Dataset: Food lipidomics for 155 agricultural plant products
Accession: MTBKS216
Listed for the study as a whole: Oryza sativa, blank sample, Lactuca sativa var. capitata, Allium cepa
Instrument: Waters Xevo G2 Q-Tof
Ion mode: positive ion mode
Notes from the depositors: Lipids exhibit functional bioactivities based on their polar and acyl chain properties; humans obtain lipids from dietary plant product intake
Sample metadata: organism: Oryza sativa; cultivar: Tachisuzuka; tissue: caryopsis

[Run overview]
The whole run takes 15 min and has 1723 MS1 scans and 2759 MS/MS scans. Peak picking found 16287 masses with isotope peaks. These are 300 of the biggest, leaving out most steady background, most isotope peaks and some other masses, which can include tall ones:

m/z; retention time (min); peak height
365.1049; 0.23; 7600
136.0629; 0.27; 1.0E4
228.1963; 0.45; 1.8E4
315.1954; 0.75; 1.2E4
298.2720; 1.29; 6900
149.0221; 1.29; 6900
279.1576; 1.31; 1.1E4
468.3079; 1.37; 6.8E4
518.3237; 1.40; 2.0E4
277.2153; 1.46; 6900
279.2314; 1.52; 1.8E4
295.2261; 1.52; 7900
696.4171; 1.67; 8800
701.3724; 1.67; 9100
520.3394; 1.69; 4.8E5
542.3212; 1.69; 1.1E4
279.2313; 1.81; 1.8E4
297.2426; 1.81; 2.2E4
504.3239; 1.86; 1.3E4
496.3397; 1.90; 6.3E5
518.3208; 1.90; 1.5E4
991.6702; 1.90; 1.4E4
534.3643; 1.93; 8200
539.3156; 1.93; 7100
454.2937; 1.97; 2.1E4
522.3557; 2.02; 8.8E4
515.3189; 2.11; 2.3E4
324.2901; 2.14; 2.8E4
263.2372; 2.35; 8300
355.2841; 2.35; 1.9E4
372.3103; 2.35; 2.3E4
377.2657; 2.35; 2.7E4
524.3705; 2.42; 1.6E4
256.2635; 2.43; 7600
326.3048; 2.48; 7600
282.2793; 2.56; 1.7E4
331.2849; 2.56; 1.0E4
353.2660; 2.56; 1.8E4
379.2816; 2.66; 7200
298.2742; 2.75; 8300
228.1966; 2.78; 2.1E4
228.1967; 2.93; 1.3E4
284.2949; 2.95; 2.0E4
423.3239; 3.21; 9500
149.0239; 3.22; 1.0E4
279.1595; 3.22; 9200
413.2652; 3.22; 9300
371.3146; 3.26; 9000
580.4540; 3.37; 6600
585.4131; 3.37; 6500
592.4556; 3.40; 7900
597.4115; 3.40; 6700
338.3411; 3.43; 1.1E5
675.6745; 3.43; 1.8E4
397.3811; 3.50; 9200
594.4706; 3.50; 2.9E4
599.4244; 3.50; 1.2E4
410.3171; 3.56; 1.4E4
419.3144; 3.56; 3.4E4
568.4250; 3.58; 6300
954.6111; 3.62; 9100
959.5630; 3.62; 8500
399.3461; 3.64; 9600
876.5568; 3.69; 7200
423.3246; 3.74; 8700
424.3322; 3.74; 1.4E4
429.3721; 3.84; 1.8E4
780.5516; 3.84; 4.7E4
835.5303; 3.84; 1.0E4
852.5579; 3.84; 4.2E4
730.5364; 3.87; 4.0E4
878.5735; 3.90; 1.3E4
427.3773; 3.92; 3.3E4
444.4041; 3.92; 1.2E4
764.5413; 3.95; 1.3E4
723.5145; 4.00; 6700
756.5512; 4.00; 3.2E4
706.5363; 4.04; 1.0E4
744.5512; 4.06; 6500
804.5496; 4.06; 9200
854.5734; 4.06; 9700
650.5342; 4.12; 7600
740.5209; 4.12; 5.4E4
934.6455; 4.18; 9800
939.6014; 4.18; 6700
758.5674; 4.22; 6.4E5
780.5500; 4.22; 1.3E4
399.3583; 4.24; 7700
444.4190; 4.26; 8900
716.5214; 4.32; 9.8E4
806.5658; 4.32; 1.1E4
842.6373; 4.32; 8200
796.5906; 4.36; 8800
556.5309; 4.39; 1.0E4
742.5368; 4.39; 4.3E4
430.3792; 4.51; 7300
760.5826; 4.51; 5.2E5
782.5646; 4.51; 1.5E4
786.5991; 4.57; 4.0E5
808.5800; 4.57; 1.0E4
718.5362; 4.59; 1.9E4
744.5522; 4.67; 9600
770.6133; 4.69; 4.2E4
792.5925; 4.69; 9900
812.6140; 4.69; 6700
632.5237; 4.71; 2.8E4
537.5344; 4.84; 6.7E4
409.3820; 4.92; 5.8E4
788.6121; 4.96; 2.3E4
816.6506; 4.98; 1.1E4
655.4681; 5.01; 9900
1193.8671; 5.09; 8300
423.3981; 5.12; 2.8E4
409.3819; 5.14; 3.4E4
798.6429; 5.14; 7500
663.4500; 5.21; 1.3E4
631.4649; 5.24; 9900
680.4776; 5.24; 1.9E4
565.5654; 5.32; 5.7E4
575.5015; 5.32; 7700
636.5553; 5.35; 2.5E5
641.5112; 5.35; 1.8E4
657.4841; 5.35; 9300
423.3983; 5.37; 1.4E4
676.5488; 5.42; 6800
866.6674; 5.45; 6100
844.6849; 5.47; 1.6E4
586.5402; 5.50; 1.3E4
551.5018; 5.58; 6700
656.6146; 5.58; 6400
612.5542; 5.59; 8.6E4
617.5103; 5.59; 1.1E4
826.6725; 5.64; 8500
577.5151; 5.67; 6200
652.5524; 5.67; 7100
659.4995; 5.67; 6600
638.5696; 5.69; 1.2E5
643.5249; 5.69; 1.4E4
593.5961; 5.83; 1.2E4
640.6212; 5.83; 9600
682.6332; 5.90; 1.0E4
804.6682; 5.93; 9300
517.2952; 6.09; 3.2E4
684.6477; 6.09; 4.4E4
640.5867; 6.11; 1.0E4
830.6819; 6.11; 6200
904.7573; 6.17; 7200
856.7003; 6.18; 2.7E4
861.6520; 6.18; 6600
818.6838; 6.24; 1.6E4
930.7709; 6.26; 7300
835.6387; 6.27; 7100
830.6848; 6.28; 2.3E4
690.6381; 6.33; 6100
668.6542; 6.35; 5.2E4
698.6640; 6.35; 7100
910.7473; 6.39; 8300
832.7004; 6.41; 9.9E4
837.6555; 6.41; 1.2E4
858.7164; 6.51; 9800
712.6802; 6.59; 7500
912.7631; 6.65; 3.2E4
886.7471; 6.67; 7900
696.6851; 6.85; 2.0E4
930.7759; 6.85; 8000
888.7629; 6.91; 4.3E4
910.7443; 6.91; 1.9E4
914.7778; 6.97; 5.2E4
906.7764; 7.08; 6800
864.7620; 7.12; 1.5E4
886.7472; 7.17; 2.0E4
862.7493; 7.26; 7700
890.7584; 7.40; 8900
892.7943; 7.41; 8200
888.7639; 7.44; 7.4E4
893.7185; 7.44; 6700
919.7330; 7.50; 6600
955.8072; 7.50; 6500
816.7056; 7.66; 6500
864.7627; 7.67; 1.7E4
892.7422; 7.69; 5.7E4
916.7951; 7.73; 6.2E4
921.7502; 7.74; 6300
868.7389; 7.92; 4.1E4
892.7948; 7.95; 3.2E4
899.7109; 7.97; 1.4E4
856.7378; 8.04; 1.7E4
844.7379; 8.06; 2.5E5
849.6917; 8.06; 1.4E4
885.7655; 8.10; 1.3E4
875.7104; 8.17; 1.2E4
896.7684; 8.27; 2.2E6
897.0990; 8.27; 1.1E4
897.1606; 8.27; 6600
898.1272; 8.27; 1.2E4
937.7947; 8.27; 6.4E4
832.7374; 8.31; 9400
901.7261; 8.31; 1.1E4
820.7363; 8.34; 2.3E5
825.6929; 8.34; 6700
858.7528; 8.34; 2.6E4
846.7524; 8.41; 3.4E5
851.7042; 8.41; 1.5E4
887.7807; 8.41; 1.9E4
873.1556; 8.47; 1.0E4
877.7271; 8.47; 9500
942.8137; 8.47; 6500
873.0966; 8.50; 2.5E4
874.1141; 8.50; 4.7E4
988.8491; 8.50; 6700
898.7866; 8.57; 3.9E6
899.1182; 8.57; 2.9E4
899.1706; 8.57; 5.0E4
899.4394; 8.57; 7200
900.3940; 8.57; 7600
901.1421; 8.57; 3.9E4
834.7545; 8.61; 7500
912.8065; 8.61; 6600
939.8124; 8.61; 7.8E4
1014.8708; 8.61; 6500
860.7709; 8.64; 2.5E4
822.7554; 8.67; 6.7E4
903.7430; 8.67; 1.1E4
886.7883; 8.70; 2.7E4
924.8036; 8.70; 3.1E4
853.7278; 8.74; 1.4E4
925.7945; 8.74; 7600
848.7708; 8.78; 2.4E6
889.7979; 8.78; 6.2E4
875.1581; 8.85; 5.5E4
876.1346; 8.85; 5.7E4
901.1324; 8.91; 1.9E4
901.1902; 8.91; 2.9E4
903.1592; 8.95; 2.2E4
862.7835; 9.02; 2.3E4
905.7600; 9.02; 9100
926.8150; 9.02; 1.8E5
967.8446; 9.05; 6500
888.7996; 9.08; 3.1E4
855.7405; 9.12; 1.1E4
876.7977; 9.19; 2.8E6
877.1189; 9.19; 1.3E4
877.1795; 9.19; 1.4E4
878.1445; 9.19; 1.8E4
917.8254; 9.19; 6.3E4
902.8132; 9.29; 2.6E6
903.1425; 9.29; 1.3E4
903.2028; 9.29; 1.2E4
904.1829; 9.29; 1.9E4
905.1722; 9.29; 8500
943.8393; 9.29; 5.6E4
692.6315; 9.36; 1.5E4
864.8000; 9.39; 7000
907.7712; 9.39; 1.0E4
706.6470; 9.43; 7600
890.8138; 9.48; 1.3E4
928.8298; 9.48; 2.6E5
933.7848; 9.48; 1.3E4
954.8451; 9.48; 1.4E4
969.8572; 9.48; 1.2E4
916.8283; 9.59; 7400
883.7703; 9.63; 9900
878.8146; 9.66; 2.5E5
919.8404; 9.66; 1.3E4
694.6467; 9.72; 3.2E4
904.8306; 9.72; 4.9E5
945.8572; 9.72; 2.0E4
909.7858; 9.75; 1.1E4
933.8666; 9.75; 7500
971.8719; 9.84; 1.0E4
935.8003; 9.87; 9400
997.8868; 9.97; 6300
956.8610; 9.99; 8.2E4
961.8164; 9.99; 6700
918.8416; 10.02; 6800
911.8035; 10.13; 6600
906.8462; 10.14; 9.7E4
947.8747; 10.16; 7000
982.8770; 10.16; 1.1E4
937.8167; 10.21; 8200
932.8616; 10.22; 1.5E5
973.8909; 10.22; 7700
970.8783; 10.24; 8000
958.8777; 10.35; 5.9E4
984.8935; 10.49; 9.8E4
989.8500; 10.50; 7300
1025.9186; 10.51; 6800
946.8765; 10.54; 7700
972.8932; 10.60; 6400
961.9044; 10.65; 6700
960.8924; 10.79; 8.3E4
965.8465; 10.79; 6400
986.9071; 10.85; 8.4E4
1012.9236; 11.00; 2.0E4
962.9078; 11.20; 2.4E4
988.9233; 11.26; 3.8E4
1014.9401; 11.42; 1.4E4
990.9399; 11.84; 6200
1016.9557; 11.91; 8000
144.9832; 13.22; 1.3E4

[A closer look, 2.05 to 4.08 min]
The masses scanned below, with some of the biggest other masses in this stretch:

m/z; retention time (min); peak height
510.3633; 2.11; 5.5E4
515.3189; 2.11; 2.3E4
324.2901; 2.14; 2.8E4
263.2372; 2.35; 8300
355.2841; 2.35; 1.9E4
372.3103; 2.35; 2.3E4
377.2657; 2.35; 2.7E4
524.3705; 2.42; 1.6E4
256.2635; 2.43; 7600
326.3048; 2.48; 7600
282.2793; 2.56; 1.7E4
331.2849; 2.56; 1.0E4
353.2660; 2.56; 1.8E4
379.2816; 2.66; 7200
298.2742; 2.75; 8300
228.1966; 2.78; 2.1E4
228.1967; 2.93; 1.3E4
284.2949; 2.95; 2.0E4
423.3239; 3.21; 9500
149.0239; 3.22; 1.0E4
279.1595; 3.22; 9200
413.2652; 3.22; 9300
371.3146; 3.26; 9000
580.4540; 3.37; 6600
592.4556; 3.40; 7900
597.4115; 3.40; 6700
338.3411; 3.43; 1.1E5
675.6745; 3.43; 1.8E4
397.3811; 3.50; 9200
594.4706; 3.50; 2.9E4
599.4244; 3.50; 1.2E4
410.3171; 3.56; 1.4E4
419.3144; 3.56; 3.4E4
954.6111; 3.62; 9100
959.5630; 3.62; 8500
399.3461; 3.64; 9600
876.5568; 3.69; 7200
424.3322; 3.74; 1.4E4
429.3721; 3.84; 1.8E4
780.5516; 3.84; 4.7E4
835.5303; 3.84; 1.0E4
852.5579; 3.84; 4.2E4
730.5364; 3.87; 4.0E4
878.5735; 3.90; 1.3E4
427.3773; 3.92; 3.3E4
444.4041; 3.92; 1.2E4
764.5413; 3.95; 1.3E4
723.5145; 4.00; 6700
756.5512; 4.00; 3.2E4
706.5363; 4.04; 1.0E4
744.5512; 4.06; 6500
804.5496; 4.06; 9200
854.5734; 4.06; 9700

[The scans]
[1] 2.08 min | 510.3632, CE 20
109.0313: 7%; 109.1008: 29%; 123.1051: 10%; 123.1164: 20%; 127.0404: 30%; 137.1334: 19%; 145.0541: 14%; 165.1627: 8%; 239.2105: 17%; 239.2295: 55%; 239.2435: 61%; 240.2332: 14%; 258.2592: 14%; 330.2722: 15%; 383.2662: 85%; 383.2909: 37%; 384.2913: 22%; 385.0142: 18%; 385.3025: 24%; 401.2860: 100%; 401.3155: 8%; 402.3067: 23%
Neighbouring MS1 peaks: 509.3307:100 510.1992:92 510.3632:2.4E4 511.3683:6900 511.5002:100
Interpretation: Ion formula probably C25H52NO9+. A better scan would help confirm this.

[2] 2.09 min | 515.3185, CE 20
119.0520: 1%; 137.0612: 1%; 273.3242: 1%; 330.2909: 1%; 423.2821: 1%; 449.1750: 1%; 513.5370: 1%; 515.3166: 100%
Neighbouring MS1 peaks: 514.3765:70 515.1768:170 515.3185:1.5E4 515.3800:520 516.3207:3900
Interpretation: Ion formula probably C25H48NaO9+. Another ion of the same compound would help confirm this.

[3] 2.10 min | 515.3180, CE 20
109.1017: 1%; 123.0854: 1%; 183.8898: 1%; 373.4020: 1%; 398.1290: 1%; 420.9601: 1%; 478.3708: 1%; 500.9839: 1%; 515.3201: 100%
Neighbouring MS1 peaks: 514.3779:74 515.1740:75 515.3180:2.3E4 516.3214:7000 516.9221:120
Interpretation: Ion formula probably C25H48NaO9+. Another ion of the same compound would help confirm this.

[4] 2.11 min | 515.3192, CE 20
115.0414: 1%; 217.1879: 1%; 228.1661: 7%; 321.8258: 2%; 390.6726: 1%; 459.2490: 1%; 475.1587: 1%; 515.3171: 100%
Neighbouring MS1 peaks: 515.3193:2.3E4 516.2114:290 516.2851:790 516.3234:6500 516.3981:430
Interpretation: Ion formula probably C25H48NaO9+. Another ion of the same compound would help confirm this.

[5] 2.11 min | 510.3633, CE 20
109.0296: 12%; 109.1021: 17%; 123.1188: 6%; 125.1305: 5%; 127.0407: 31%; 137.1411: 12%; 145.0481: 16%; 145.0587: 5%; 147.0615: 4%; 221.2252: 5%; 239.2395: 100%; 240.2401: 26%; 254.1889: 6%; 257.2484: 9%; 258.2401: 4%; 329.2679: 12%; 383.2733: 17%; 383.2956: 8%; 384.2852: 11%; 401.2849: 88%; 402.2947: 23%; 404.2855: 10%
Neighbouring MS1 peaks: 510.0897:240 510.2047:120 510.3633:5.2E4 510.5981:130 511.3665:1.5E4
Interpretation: Ion formula probably C25H52NO9+. A better scan would help confirm this. Some main peaks are unassigned, so the spectrum may be mixed.

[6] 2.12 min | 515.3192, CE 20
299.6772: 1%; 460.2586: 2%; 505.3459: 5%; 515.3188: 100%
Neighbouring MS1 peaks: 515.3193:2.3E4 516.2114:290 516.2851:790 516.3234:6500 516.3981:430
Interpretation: Ion formula probably C25H48NaO9+. Another ion of the same compound would help confirm this.

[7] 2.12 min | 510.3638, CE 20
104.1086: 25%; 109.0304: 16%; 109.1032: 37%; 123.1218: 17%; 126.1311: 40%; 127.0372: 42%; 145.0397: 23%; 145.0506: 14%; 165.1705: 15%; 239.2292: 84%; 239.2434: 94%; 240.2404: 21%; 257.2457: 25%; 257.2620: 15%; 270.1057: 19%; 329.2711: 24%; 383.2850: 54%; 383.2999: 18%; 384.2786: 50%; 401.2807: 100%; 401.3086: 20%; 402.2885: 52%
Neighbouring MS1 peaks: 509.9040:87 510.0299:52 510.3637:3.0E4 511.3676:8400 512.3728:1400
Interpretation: Ion formula probably C25H52NO9+. A better scan would help confirm this. Some main peaks are unassigned, so the spectrum may be mixed.

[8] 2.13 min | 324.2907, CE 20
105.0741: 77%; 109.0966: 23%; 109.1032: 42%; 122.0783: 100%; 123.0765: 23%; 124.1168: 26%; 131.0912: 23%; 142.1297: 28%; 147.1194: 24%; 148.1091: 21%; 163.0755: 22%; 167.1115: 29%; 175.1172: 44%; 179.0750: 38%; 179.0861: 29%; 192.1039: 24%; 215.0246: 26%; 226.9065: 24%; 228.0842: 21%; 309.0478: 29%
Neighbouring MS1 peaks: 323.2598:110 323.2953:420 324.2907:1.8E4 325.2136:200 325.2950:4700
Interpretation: Composition C20H38NO2+; not identified further. A better scan would help confirm this. Some main peaks are unassigned, so the spectrum may be mixed.

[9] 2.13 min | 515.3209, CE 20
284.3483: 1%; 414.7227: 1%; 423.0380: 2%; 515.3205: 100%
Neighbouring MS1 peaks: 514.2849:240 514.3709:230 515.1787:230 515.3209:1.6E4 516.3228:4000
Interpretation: Ion formula probably C25H48NaO9+. Another ion of the same compound would help confirm this.

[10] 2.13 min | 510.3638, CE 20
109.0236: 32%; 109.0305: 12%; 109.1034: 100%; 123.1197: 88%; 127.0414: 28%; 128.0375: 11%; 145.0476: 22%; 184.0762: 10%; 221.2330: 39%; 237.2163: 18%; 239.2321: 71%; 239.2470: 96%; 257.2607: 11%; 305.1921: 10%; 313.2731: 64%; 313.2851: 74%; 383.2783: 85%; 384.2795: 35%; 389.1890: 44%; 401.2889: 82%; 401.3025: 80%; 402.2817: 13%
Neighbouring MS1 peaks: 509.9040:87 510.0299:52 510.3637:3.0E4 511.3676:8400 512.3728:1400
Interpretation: Ion formula probably C25H52NO9+. A better scan would help confirm this. Some main peaks are unassigned, so the spectrum may be mixed.

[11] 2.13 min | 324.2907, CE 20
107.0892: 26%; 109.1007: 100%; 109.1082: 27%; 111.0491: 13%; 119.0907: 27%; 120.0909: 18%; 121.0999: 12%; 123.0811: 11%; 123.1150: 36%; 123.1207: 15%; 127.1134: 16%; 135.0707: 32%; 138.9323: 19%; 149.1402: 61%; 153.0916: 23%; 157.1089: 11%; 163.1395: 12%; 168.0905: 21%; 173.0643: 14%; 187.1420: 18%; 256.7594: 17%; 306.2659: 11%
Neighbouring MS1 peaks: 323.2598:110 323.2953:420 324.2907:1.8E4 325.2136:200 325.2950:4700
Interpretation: Composition C20H38NO2+; not identified further. A better scan would help confirm this. Some main peaks are unassigned, so the spectrum may be mixed.

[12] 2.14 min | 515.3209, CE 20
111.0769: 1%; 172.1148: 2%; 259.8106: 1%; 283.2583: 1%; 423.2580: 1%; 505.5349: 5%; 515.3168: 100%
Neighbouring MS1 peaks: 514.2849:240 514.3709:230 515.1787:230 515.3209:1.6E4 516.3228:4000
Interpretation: Ion formula probably C25H48NaO9+. Another ion of the same compound would help confirm this.

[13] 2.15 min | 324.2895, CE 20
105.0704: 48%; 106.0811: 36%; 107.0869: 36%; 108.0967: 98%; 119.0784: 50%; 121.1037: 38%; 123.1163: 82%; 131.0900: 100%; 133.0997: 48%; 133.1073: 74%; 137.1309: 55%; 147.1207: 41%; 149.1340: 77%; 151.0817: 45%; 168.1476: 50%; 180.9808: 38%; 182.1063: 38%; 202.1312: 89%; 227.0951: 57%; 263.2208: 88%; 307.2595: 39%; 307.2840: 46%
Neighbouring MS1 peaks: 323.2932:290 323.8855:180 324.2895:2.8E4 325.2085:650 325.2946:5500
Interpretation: Composition C20H38NO2+; not identified further. Some main peaks are unassigned, so the spectrum may be mixed.

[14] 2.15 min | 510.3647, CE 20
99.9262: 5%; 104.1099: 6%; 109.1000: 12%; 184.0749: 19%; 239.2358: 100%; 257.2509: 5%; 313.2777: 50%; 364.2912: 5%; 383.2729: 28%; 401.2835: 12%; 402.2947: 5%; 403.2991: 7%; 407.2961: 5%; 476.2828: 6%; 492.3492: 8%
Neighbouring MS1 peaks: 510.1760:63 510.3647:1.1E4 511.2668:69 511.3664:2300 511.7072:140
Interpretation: Ion formula probably C25H52NO9+. A better scan would help confirm this.
Peak formulas, by exact mass:
313.2777: C22H35N+•
239.2358: C16H31O+
184.0749: C12H10NO+

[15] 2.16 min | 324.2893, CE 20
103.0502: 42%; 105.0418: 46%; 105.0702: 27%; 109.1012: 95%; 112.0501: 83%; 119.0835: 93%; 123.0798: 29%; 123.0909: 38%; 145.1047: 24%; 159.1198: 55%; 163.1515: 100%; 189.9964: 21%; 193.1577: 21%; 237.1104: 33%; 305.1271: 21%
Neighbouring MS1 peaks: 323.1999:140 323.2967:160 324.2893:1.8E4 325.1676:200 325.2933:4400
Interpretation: Composition C20H38NO2+; not identified further. A better scan would help confirm this. Some main peaks are unassigned, so the spectrum may be mixed.

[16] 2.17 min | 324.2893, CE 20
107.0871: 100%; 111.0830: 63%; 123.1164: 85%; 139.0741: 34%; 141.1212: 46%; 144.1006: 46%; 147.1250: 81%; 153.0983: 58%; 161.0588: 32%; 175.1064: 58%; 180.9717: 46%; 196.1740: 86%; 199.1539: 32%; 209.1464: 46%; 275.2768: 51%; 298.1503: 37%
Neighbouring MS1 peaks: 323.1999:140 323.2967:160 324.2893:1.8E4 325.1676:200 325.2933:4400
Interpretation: Ion formula probably C20H38NO2+. Some main peaks are unassigned, so the spectrum may be mixed.

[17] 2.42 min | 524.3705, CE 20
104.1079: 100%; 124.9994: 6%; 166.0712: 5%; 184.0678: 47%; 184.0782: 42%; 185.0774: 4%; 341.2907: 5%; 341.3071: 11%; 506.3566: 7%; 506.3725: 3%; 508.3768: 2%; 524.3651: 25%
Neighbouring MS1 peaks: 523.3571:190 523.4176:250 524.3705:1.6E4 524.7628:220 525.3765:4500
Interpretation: Composition C26H55NO7P+; not identified further.
Peak formulas, by exact mass:
524.3651: C26H55NO7P+ precursor
124.9994: C2H6O4P+
104.1079: C5H14NO+

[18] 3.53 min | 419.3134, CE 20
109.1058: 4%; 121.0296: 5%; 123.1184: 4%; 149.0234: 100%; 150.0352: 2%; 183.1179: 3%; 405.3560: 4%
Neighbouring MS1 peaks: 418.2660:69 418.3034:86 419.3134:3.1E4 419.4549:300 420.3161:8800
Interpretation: Likely formula C26H42O4 ([M+H]+, ion C26H43O4+). A better scan would help confirm this.
Peak formulas, by exact mass:
149.0234: C8H5O3+

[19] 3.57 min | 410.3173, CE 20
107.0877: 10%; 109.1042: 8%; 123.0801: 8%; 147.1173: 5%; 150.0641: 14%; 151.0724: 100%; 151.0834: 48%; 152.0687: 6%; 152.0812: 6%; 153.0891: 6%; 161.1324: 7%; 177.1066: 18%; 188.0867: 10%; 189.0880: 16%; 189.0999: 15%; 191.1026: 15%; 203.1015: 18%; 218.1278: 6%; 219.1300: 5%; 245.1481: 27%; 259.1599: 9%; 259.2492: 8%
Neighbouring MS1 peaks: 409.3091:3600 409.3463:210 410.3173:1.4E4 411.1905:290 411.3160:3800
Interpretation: Low-mass fragments fit 161.1324 C12H17+, 152.0812 C7H10N3O+, 147.1173 C11H15+.

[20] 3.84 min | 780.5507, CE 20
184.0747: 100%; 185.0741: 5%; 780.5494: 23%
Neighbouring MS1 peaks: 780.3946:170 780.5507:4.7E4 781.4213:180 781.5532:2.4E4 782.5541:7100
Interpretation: Likely formula C44H78NO8P ([M+H]+, ion C44H79NO8P+). A better scan would help confirm this.
Peak formulas, by exact mass:
780.5494: C44H79NO8P+ precursor
184.0747: C12H10NO+

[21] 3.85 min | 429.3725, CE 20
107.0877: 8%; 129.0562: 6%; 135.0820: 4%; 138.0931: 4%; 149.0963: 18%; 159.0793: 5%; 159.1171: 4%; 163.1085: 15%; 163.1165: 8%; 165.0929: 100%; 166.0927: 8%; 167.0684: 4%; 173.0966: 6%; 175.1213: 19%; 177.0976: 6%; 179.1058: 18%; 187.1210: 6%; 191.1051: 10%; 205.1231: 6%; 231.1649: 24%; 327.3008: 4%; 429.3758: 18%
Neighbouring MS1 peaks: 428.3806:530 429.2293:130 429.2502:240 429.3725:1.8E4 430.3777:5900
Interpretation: Composition C29H49O2+; not identified further. Some main peaks are unassigned, so the spectrum may be mixed.

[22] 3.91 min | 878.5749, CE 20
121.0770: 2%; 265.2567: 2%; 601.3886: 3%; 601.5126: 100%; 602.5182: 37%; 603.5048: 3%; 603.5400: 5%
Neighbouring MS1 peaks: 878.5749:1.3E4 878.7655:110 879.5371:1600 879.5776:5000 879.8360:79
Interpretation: Likely formula C45H81O13P ([M+NH4]+, ion C45H85NO13P+). Class: Glycerophospholipids.

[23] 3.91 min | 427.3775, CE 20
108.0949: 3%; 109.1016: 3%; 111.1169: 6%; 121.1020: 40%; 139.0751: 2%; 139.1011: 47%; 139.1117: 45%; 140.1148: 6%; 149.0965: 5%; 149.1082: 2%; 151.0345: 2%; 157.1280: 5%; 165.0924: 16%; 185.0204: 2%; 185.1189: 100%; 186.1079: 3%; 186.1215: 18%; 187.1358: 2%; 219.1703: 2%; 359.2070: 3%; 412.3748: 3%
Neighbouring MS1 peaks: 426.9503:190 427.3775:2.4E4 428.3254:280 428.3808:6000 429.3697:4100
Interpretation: Ion formula probably C26H51O4+. A better scan would help confirm this.

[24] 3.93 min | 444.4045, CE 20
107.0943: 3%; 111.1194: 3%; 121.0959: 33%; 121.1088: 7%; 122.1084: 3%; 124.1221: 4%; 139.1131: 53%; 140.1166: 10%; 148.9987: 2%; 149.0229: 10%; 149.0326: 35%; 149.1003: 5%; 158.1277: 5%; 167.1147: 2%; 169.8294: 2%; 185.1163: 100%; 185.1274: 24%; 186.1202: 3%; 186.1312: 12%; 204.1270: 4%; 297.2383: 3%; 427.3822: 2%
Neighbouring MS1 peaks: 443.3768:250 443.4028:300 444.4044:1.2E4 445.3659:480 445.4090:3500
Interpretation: Ion formula probably C26H54NO4+. Another ion of the same compound would help confirm this.

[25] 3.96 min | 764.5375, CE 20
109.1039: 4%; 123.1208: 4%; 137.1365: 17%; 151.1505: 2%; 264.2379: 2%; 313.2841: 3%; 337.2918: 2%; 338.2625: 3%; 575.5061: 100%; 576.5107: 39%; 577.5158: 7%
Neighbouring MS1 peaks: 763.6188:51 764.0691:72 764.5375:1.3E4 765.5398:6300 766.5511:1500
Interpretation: Ion formula probably C40H79NO10P+.
Peak formulas, by exact mass:
575.5061: C37H67O4+

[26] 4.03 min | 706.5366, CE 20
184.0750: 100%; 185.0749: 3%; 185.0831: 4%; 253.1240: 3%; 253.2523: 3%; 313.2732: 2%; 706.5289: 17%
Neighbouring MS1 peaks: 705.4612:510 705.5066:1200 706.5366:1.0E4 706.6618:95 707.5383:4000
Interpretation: [M+H]+ of PC 30:0, C38H76NO8P (rule-based lipid annotation). Only the total of carbons and double bonds is known.
Peak formulas, by exact mass:
184.0750: C12H10NO+

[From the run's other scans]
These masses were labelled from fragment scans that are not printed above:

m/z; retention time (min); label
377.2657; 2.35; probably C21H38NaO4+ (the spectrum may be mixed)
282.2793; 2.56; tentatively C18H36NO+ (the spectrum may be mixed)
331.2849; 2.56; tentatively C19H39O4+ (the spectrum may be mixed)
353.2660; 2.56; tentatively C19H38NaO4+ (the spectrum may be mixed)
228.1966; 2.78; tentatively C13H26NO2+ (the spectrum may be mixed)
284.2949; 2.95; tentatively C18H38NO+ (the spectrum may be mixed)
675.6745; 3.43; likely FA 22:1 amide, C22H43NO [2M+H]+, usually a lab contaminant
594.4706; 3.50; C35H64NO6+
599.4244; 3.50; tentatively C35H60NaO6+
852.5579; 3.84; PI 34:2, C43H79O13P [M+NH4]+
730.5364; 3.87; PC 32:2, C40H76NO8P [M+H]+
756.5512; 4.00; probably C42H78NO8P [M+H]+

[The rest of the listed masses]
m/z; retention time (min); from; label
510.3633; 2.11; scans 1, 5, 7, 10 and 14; tentatively C25H52NO9+
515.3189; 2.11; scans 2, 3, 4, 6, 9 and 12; tentatively C25H48NaO9+
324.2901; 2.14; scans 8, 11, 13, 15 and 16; probably C20H38NO2+ (the spectrum may be mixed)
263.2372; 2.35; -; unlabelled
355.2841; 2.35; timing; probably [M+H]+ of the molecule that gives 377.2657 (C21H38O4)
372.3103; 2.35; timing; probably [M+NH4]+ of the molecule that gives 377.2657 (C21H38O4)
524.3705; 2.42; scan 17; C26H55NO7P+
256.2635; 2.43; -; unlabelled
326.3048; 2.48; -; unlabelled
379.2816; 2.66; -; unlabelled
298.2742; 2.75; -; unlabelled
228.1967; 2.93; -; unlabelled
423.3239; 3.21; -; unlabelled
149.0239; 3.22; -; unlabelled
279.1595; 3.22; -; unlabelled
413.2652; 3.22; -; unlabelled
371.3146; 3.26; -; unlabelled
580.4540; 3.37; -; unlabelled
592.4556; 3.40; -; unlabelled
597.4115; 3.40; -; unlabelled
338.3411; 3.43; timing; probably [M+H]+ of the molecule that gives 675.6745 (likely FA 22:1 amide), usually a lab contaminant
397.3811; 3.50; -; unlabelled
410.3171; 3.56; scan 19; unlabelled
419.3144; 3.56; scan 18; probably C26H42O4 [M+H]+
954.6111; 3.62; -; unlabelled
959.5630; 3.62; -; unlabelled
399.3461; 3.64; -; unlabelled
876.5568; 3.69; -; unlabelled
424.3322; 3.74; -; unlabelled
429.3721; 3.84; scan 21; probably C29H49O2+ (the spectrum may be mixed)
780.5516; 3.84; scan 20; probably C44H78NO8P [M+H]+
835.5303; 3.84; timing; probably [M+H]+ of the molecule that gives 852.5579 (PI 34:2)
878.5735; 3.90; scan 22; probably C45H81O13P [M+NH4]+
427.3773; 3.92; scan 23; tentatively C26H51O4+
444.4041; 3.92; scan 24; tentatively C26H54NO4+
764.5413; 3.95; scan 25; tentatively C40H79NO10P+
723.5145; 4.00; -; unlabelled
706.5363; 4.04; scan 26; PC 30:0, C38H76NO8P [M+H]+
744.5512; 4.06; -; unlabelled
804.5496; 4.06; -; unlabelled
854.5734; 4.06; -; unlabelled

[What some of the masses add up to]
- At 2.35 min, 3 masses probably come from one molecule, C21H38O4: 377.2657 [M+Na]+, 355.2841 [M+H]+ and 372.3103 [M+NH4]+.
- At 3.43 min, 2 masses probably come from one molecule, likely FA 22:1 amide (C22H43NO), usually a lab contaminant: 675.6745 [2M+H]+ and 338.3411 [M+H]+.
- At 3.84 min, 2 masses probably come from one molecule, PI 34:2 (C43H79O13P): 852.5579 [M+NH4]+ and 835.5303 [M+H]+.